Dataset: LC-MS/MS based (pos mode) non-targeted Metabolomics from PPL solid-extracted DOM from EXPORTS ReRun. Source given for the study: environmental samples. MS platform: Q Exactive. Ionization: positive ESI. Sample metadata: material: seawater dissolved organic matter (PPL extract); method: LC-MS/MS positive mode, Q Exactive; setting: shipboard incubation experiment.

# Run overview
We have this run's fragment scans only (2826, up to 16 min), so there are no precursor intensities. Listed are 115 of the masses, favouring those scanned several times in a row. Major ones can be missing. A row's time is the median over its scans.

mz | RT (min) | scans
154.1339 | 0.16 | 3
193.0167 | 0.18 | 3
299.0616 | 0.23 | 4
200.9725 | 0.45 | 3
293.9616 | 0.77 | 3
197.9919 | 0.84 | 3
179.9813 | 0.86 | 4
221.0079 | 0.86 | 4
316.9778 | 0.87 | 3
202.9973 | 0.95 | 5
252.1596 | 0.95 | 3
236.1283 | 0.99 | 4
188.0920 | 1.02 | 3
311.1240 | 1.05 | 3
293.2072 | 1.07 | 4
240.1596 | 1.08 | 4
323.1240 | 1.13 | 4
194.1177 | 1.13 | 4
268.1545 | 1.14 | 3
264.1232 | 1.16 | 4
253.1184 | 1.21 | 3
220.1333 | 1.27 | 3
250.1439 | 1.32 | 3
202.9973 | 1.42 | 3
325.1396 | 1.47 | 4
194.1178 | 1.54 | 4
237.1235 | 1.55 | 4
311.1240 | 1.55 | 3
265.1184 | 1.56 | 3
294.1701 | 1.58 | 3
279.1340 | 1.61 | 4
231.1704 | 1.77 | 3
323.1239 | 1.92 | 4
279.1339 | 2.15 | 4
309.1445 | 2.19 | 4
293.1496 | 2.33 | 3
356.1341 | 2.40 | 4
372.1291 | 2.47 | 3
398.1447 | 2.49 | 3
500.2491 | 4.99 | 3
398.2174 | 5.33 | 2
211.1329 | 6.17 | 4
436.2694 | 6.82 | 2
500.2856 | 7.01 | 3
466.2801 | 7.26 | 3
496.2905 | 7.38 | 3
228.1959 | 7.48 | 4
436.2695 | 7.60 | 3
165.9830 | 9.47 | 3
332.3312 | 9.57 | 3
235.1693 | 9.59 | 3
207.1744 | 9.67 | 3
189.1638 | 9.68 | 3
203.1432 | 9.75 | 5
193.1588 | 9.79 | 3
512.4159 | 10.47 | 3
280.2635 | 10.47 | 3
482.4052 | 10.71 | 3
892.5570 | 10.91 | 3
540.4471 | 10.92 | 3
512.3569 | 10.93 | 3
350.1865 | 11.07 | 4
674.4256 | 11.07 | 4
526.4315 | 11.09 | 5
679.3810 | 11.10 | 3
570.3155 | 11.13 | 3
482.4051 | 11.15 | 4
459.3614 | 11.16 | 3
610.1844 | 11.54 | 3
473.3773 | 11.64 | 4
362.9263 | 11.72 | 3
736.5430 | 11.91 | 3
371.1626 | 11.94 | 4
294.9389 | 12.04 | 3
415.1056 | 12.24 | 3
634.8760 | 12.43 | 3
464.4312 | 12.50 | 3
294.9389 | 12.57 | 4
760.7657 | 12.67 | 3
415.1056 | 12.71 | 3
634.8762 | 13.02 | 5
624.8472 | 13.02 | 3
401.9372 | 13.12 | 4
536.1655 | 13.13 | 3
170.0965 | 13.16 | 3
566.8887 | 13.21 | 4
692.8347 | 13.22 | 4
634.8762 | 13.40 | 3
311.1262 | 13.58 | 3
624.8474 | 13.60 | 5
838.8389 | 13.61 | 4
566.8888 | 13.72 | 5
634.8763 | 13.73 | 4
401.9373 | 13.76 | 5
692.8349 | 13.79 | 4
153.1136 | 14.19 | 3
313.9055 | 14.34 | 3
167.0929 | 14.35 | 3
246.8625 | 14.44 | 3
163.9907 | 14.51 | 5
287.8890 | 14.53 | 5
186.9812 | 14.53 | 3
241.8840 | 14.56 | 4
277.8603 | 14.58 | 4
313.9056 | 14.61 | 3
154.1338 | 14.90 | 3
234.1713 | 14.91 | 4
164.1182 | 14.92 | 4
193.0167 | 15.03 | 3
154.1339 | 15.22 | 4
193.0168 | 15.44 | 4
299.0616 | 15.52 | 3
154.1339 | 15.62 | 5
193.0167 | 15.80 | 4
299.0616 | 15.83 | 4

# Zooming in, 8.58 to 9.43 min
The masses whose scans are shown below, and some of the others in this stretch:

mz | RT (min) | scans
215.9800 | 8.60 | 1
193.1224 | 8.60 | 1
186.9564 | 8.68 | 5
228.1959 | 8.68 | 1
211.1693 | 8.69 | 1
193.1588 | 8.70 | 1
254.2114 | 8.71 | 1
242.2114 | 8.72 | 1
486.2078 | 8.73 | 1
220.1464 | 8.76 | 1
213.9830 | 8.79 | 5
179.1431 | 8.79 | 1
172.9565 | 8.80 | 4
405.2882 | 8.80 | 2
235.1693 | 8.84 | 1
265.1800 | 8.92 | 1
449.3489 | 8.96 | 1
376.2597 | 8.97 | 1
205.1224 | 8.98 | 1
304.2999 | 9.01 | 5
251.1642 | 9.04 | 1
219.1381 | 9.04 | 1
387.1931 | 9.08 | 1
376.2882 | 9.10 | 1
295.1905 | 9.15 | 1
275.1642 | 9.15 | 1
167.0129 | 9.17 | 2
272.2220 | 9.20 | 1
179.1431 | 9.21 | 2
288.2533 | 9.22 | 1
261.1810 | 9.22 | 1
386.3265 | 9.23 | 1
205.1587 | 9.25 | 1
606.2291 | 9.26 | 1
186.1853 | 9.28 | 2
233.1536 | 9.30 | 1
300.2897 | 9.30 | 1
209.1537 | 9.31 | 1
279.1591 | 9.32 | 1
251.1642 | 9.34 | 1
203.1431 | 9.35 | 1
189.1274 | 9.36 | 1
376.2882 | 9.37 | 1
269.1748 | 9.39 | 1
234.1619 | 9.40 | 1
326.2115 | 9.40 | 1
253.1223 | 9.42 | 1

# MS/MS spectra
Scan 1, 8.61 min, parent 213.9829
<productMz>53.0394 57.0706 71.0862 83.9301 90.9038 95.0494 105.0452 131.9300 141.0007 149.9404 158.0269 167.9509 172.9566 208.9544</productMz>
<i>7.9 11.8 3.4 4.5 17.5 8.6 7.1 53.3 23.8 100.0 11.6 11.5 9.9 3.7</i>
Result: Reads as inorganic or metal-containing ion. A better scan would help confirm this. (p = 0.78)

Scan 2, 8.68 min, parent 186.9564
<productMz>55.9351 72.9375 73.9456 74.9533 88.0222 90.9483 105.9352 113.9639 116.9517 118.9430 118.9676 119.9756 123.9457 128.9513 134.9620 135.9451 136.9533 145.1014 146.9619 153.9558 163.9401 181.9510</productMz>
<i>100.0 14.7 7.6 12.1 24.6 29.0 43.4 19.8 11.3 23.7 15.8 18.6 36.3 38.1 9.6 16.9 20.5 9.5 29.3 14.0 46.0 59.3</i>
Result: Reads as inorganic or metal-containing ion. (p = 0.80)

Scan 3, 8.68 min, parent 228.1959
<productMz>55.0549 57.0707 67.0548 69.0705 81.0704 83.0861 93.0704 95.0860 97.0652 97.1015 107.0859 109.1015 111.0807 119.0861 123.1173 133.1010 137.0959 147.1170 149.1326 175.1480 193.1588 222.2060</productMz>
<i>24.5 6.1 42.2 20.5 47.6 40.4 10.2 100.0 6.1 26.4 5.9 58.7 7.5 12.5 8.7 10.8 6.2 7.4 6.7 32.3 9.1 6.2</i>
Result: The ion is C13H26NO2+. (p = 1.00).
Peak assignments:
- m/z 193.1588 C13H21O+ (loss of H2O + NH3)
- m/z 175.1480 C13H19+ (loss of 2 H2O + NH3)
- m/z 149.1326 C11H17+
- m/z 147.1170 C11H15+
- m/z 133.1010 C10H13+
- m/z 123.1173 C9H15+
- m/z 119.0861 C9H11+
- m/z 111.0807 C7H11O+
- m/z 109.1015 C8H13+
- m/z 107.0859 C8H11+
- m/z 97.1015 C7H13+
- m/z 97.0652 C6H9O+
- m/z 95.0860 C7H11+
- m/z 93.0704 C7H9+
- m/z 83.0861 C6H11+
- m/z 81.0704 C6H9+
- m/z 69.0705 C5H9+
- m/z 67.0548 C5H7+
- m/z 57.0707 C4H9+
- m/z 55.0549 C4H7+

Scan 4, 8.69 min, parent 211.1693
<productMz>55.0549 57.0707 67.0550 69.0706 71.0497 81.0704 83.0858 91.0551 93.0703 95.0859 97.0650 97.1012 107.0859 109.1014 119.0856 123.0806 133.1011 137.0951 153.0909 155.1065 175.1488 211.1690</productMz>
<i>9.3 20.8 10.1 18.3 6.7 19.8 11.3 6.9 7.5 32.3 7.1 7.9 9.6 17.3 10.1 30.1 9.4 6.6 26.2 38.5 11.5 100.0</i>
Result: C13H23O2+; most likely C13H22O2 as [M+H]+. No structure assigned. (p = 0.73).
Peak assignments:
- m/z 211.1690 precursor
- m/z 175.1488 C13H19+ (loss of 2 H2O)
- m/z 155.1065 C9H15O2+ (loss of C4H8)
- m/z 153.0909 C9H13O2+ (loss of C4H10)
- m/z 133.1011 C10H13+
- m/z 123.0806 C8H11O+ (loss of C5H12O)
- m/z 109.1014 C8H13+
- m/z 107.0859 C8H11+
- m/z 97.1012 C7H13+
- m/z 97.0650 C6H9O+
- m/z 95.0859 C7H11+
- m/z 93.0703 C7H9+
- m/z 91.0551 C7H7+
- m/z 83.0858 C6H11+
- m/z 81.0704 C6H9+
- m/z 71.0497 C4H7O+
- m/z 69.0706 C5H9+
- m/z 67.0550 C5H7+
- m/z 57.0707 C4H9+
- m/z 55.0549 C4H7+

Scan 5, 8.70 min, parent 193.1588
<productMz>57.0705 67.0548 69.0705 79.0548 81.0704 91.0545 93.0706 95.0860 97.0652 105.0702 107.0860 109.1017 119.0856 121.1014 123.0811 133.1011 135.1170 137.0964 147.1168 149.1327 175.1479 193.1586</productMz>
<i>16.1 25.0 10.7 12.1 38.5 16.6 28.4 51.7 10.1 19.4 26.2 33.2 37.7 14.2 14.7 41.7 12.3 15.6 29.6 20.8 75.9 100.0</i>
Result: The ion is C13H21O+. (p = 1.00).
Peak assignments:
- m/z 193.1586 precursor
- m/z 175.1479 C13H19+ (loss of H2O)
- m/z 149.1327 C11H17+ (loss of C2H4O)
- m/z 147.1168 C11H15+ (loss of C2H6O)
- m/z 137.0964 C9H13O+ (loss of C4H8)
- m/z 135.1170 C10H15+ (loss of C3H6O)
- m/z 133.1011 C10H13+ (loss of C3H8O)
- m/z 123.0811 C8H11O+ (loss of C5H10)
- m/z 121.1014 C9H13+ (loss of C4H8O)
- m/z 119.0856 C9H11+ (loss of C4H10O)
- m/z 109.1017 C8H13+ (loss of C5H8O)
- m/z 107.0860 C8H11+ (loss of C5H10O)
- m/z 105.0702 C8H9+ (loss of C5H12O)
- m/z 97.0652 C6H9O+ (loss of C7H12)
- m/z 95.0860 C7H11+ (loss of C6H10O)
- m/z 93.0706 C7H9+
- m/z 91.0545 C7H7+
- m/z 81.0704 C6H9+
- m/z 79.0548 C6H7+
- m/z 69.0705 C5H9+
- m/z 67.0548 C5H7+
- m/z 57.0705 C4H9+

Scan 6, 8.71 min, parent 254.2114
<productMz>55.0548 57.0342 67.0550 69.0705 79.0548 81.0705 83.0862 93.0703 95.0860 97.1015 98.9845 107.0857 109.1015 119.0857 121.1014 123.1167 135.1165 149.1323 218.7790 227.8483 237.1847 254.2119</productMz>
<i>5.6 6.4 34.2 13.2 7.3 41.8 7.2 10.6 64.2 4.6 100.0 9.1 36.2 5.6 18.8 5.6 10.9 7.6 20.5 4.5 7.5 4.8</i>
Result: The ion is C15H28NO2+. (p = 0.96).
Peak assignments:
- m/z 254.2119 precursor
- m/z 237.1847 C15H25O2+ (loss of NH3)
- m/z 149.1323 C11H17+
- m/z 135.1165 C10H15+
- m/z 123.1167 C9H15+
- m/z 121.1014 C9H13+
- m/z 119.0857 C9H11+
- m/z 109.1015 C8H13+
- m/z 107.0857 C8H11+
- m/z 97.1015 C7H13+
- m/z 95.0860 C7H11+
- m/z 93.0703 C7H9+
- m/z 83.0862 C6H11+
- m/z 81.0705 C6H9+
- m/z 79.0548 C6H7+
- m/z 69.0705 C5H9+
- m/z 67.0550 C5H7+
- m/z 57.0342 C3H5O+
- m/z 55.0548 C4H7+

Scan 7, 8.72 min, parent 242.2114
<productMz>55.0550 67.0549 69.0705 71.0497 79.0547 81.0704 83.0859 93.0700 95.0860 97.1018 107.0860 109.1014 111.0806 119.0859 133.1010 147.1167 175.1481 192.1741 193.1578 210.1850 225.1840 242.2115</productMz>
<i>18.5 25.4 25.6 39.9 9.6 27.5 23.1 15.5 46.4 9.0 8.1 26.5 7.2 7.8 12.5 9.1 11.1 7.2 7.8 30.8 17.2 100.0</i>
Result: C14H28NO2+; most likely C14H27NO2 as [M+H]+. No structure assigned. (p = 0.75).
Peak assignments:
- m/z 242.2115 precursor
- m/z 210.1850 C13H24NO+ (loss of CH4O)
- m/z 175.1481 C13H19+
- m/z 147.1167 C11H15+
- m/z 133.1010 C10H13+
- m/z 119.0859 C9H11+
- m/z 111.0806 C7H11O+
- m/z 109.1014 C8H13+
- m/z 107.0860 C8H11+
- m/z 97.1018 C7H13+
- m/z 95.0860 C7H11+
- m/z 93.0700 C7H9+
- m/z 83.0859 C6H11+
- m/z 81.0704 C6H9+
- m/z 79.0547 C6H7+
- m/z 71.0497 C4H7O+
- m/z 69.0705 C5H9+
- m/z 67.0549 C5H7+
- m/z 55.0550 C4H7+
Possible structures for C14H27NO2 [M+H]+ (probability):
- methyl (Z)-13-aminotridec-8-enoate, COC(=O)CCCCCCC=CCCCCN, p=0.41
- other, p=0.59

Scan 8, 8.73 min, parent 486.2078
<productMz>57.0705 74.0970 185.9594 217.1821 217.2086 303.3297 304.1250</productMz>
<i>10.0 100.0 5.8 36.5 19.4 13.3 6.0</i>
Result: Fragments with one fitting formula: 74.0970 C4H12N+, 57.0705 C4H9+.

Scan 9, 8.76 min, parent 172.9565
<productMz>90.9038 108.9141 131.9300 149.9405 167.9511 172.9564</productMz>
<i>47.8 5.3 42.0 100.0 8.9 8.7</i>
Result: Reads as inorganic or metal-containing ion. (p = 0.80)

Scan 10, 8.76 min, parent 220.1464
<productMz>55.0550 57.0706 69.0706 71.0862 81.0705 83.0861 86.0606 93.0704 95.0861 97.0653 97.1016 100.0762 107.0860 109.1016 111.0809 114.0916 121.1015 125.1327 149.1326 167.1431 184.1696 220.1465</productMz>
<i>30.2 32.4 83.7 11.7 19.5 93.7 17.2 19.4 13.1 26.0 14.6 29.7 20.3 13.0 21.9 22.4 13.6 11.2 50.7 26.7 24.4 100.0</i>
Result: Losses from the precursor: HCl to 184.1696. Fragments with one fitting formula: 167.1431 C11H19O+, 149.1326 C11H17+, 125.1327 C9H17+, 121.1015 C9H13+, 114.0916 C6H12NO+, 111.0809 C7H11O+, 109.1016 C8H13+, 107.0860 C8H11+, 100.0762 C5H10NO+, 97.1016 C7H13+, 97.0653 C6H9O+, 95.0861 C7H11+, 93.0704 C7H9+, 86.0606 C4H8NO+, 83.0861 C6H11+, 81.0705 C6H9+, 71.0862 C5H11+, 69.0706 C5H9+.

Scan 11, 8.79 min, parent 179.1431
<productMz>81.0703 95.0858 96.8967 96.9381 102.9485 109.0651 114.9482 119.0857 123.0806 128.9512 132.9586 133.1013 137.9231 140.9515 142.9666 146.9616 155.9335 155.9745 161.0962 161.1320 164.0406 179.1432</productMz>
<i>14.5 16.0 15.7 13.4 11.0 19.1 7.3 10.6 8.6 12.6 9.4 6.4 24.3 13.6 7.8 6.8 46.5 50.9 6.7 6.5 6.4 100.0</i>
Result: The ion is C12H19O+. A better scan would help confirm this.

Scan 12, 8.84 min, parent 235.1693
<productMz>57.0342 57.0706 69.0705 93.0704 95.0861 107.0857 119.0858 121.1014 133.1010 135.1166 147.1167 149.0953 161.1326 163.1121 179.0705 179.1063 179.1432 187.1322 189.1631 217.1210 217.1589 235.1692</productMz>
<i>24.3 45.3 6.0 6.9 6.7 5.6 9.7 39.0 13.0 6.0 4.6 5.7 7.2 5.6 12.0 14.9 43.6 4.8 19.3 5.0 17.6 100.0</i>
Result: C15H23O2+; most likely C15H22O2 as [M+H]+. No structure assigned. (p = 0.89).
Peak assignments:
- m/z 235.1692 precursor
- m/z 217.1589 C15H21O+ (loss of H2O)
- m/z 179.1432 C12H19O+ (loss of C3H4O)
- m/z 179.1063 C11H15O2+ (loss of C4H8)
- m/z 163.1121 C11H15O+ (loss of C4H8O)
- m/z 161.1326 C12H17+ (loss of C3H6O2)
- m/z 147.1167 C11H15+ (loss of C4H8O2)
- m/z 135.1166 C10H15+
- m/z 133.1010 C10H13+
- m/z 121.1014 C9H13+
- m/z 119.0858 C9H11+
- m/z 107.0857 C8H11+
- m/z 95.0861 C7H11+
- m/z 93.0704 C7H9+
- m/z 69.0705 C5H9+
- m/z 57.0706 C4H9+
- m/z 57.0342 C3H5O+

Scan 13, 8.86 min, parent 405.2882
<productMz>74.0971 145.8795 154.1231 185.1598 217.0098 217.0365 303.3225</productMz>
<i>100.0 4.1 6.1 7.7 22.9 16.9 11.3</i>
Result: Fragments with one fitting formula: 154.1231 C9H16NO+, 74.0971 C4H12N+.

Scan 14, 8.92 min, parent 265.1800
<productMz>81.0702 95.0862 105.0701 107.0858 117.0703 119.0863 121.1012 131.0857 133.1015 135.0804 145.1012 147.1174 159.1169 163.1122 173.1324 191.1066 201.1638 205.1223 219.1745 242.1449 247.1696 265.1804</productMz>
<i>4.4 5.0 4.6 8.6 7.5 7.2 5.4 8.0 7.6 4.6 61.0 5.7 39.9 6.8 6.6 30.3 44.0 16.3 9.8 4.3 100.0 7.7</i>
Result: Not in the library, but it fragments like Haageanolide (C=C1C(=O)OC2C=C(C)CCC=C(C)C(O)CC12) offset by +16.0313 = +CH4. Likely C16H24O3, observed as [M+H]+. The formula is firmer than the structure.
Peak assignments:
- m/z 265.1804 precursor
- m/z 247.1696 C16H23O2+ (loss of H2O)
- m/z 219.1745 C15H23O+ (loss of CH2O2)
- m/z 201.1638 C15H21+ (loss of CH2O2 + H2O)
- m/z 191.1066 C12H15O2+ (loss of C4H10O)
- m/z 173.1324 C13H17+ (loss of C3H8O3)
- m/z 163.1122 C11H15O+
- m/z 159.1169 C12H15+
- m/z 147.1174 C11H15+
- m/z 145.1012 C11H13+
- m/z 133.1015 C10H13+
- m/z 131.0857 C10H11+
- m/z 121.1012 C9H13+
- m/z 119.0863 C9H11+
- m/z 107.0858 C8H11+
- m/z 105.0701 C8H9+
- m/z 95.0862 C7H11+
- m/z 81.0702 C6H9+

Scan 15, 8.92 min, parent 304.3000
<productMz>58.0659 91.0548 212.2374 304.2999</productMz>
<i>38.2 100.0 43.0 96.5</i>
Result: [M]+ of C21H38N: Benzododecinium, CCCCCCCCCCCC[N+](C)(C)Cc1ccccc1, or an isomer much like it. (p = 0.97). Likely class: Benzene and substituted derivatives.
Peak assignments:
- m/z 304.2999 precursor
- m/z 212.2374 C14H30N+ (loss of C7H8)
- m/z 91.0548 C7H7+
- m/z 58.0659 C3H8N+

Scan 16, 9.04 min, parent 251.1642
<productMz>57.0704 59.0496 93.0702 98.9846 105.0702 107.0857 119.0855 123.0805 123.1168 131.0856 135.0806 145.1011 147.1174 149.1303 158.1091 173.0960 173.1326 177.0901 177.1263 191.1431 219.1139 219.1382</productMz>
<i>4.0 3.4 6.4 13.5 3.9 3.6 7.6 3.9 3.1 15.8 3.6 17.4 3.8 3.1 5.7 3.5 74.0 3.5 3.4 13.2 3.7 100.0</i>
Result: C15H23O3+; most likely C15H22O3 as [M+H]+. No structure assigned. (p = 0.94).
Peak assignments:
- m/z 219.1382 C14H19O2+ (loss of CH4O)
- m/z 191.1431 C13H19O+ (loss of C2H4O2)
- m/z 173.1326 C13H17+ (loss of C2H6O3)
- m/z 145.1011 C11H13+
- m/z 131.0856 C10H11+
- m/z 119.0855 C9H11+
- m/z 93.0702 C7H9+
- m/z 57.0704 C4H9+
Possible structures for C15H22O3 [M+H]+ (probability):
- C=C1C2CCC(C)(C)C1CCC(=O)C2C(=O)OC, p=0.06
- 3-(2-adamantyl)-2-(methoxymethyl)prop-2-enoic acid, COCC(=CC1C2CC3CC(C2)CC1C3)C(=O)O, p=0.04
- other, p=0.90

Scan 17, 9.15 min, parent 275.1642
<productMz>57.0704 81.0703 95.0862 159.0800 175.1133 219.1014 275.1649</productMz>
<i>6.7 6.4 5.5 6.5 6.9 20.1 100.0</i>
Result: The ion is C17H23O3+. (p = 0.96).
Peak assignments:
- m/z 275.1649 precursor
- m/z 219.1014 C13H15O3+ (loss of C4H8)
- m/z 159.0800 C11H11O+
- m/z 95.0862 C7H11+
- m/z 81.0703 C6H9+
- m/z 57.0704 C4H9+

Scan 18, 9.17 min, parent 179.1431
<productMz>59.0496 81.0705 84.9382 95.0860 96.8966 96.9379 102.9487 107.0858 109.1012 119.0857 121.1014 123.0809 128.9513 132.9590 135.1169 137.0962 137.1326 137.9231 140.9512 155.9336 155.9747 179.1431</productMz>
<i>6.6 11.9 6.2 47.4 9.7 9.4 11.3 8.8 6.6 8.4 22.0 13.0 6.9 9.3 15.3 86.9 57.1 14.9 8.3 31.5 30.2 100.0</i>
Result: The ion is C12H19O+. (p = 1.00).
Peak assignments:
- m/z 179.1431 precursor
- m/z 137.1326 C10H17+ (loss of C2H2O)
- m/z 137.0962 C9H13O+ (loss of C3H6)
- m/z 135.1169 C10H15+ (loss of C2H4O)
- m/z 123.0809 C8H11O+ (loss of C4H8)
- m/z 121.1014 C9H13+ (loss of C3H6O)
- m/z 119.0857 C9H11+ (loss of C3H8O)
- m/z 109.1012 C8H13+ (loss of C4H6O)
- m/z 107.0858 C8H11+ (loss of C4H8O)
- m/z 95.0860 C7H11+ (loss of C5H8O)
- m/z 81.0705 C6H9+ (loss of C6H10O)
- m/z 59.0496 C3H7O+

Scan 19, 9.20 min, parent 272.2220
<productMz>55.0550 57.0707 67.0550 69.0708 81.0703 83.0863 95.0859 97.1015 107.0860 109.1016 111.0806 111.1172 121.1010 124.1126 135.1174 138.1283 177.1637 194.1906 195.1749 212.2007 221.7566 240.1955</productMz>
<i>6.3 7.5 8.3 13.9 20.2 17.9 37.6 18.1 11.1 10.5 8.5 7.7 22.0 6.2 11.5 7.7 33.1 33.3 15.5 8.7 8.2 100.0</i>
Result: C15H30NO3+; most likely C15H29NO3 as [M+H]+. No structure assigned. (p = 0.97).
Peak assignments:
- m/z 240.1955 C14H26NO2+ (loss of CH4O)
- m/z 212.2007 C13H26NO+ (loss of C2H4O2)
- m/z 195.1749 C13H23O+ (loss of C2H7NO2)
- m/z 194.1906 C13H24N+ (loss of C2H6O3)
- m/z 177.1637 C13H21+
- m/z 138.1283 C9H16N+
- m/z 135.1174 C10H15+
- m/z 124.1126 C8H14N+
- m/z 121.1010 C9H13+
- m/z 111.1172 C8H15+
- m/z 111.0806 C7H11O+
- m/z 109.1016 C8H13+
- m/z 107.0860 C8H11+
- m/z 97.1015 C7H13+
- m/z 95.0859 C7H11+
- m/z 83.0863 C6H11+
- m/z 81.0703 C6H9+
- m/z 69.0708 C5H9+
- m/z 67.0550 C5H7+
- m/z 57.0707 C4H9+
- m/z 55.0550 C4H7+

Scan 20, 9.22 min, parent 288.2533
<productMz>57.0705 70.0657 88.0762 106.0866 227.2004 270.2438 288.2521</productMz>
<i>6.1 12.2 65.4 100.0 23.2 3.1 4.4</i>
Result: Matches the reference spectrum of Lauryl diethanolamide. Formula C16H33NO3, ion [M+H]+, structure CCCCCCCCCCCC(=O)N(CCO)CCO. The spectrum does not place double bonds or branches.
Peak assignments:
- m/z 288.2521 precursor
- m/z 270.2438 C16H32NO2+ (loss of H2O)
- m/z 227.2004 C14H27O2+ (loss of C2H7NO)
- m/z 106.0866 C4H12NO2+
- m/z 88.0762 C4H10NO+
- m/z 70.0657 C4H8N+
- m/z 57.0705 C4H9+

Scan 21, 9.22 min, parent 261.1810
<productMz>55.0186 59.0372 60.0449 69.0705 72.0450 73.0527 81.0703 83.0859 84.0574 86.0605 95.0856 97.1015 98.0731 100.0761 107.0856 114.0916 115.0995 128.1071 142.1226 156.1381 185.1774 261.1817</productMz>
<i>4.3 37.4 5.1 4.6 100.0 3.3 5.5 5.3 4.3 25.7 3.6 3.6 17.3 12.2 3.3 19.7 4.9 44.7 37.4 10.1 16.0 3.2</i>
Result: C12H25N2O4+; most likely C12H24N2O4 as [M+H]+. No structure assigned. (p = 0.90).
Peak assignments:
- m/z 261.1817 precursor
- m/z 156.1381 C9H18NO+
- m/z 142.1226 C8H16NO+
- m/z 128.1071 C7H14NO+
- m/z 114.0916 C6H12NO+
- m/z 100.0761 C5H10NO+
- m/z 86.0605 C4H8NO+
- m/z 83.0859 C6H11+
- m/z 81.0703 C6H9+
- m/z 72.0450 C3H6NO+
- m/z 69.0705 C5H9+
- m/z 60.0449 C2H6NO+
- m/z 55.0186 C3H3O+

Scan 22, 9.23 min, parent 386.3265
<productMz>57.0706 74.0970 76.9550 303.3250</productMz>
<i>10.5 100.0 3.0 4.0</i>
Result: The ion is C22H44NO4+. (p = 1.00).
Peak assignments:
- m/z 74.0970 C4H12N+
- m/z 57.0706 C4H9+

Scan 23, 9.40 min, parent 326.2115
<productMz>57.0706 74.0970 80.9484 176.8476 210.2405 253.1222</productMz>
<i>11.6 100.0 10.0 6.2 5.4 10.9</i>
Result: The ion is C21H28NO2+. (p = 0.99).
Peak assignments:
- m/z 253.1222 C17H17O2+ (loss of C4H11N)
- m/z 74.0970 C4H12N+
- m/z 57.0706 C4H9+

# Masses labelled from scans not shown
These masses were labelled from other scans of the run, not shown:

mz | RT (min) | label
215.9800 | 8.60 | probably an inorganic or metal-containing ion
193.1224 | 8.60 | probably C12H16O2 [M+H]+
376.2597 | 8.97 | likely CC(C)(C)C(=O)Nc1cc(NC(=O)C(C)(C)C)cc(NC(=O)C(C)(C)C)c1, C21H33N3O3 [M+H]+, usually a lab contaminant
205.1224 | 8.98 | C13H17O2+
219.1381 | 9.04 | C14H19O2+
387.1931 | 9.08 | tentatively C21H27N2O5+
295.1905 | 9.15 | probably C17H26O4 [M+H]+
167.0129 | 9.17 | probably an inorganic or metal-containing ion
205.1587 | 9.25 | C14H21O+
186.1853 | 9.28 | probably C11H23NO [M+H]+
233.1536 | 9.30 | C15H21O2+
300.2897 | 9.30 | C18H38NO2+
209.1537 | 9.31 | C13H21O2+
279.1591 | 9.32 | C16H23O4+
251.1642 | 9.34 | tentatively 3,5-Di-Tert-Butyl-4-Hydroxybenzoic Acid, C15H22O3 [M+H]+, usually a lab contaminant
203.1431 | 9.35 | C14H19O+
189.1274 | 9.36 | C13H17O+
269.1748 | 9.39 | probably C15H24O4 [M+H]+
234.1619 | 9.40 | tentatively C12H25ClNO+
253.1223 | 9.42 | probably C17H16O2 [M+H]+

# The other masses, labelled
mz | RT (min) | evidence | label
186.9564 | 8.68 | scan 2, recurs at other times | probably an inorganic or metal-containing ion (perhaps background, or a peak's tail)
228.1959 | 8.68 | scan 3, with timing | probably [M+NH4]+ of the molecule that gives 211.1693 (C13H22O2)
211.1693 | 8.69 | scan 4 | probably C13H22O2 [M+H]+
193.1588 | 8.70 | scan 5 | C13H21O+
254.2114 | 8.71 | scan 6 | C15H28NO2+
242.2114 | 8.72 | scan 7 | probably C14H27NO2 [M+H]+
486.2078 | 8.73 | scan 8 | unassigned
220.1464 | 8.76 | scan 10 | unassigned
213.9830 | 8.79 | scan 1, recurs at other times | probably an inorganic or metal-containing ion (perhaps background, or a peak's tail)
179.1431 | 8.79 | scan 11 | probably C12H19O+
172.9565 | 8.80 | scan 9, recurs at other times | probably an inorganic or metal-containing ion (perhaps background, or a peak's tail)
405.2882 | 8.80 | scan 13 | unassigned
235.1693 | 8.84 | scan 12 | probably C15H22O2 [M+H]+
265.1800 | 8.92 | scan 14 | probably C16H24O3 [M+H]+
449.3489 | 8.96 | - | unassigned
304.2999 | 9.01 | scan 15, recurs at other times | Benzododecinium or an isomer, C21H38N [M]+, usually a lab contaminant (perhaps background, or a peak's tail)
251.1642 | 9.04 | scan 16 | probably C15H22O3 [M+H]+
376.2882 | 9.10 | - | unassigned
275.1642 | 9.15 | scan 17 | C17H23O3+
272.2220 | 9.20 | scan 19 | probably C15H29NO3 [M+H]+
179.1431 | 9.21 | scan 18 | C12H19O+
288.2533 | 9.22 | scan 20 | putatively Lauryl diethanolamide or an isomer, C16H33NO3 [M+H]+, usually a lab contaminant
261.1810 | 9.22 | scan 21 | probably C12H24N2O4 [M+H]+
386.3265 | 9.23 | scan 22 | C22H44NO4+
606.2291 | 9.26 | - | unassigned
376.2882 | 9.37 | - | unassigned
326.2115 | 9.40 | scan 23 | C21H28NO2+

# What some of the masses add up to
- At 8.69 min, 2 masses probably come from one molecule, C13H22O2: 211.1693 [M+H]+ and 228.1959 [M+NH4]+.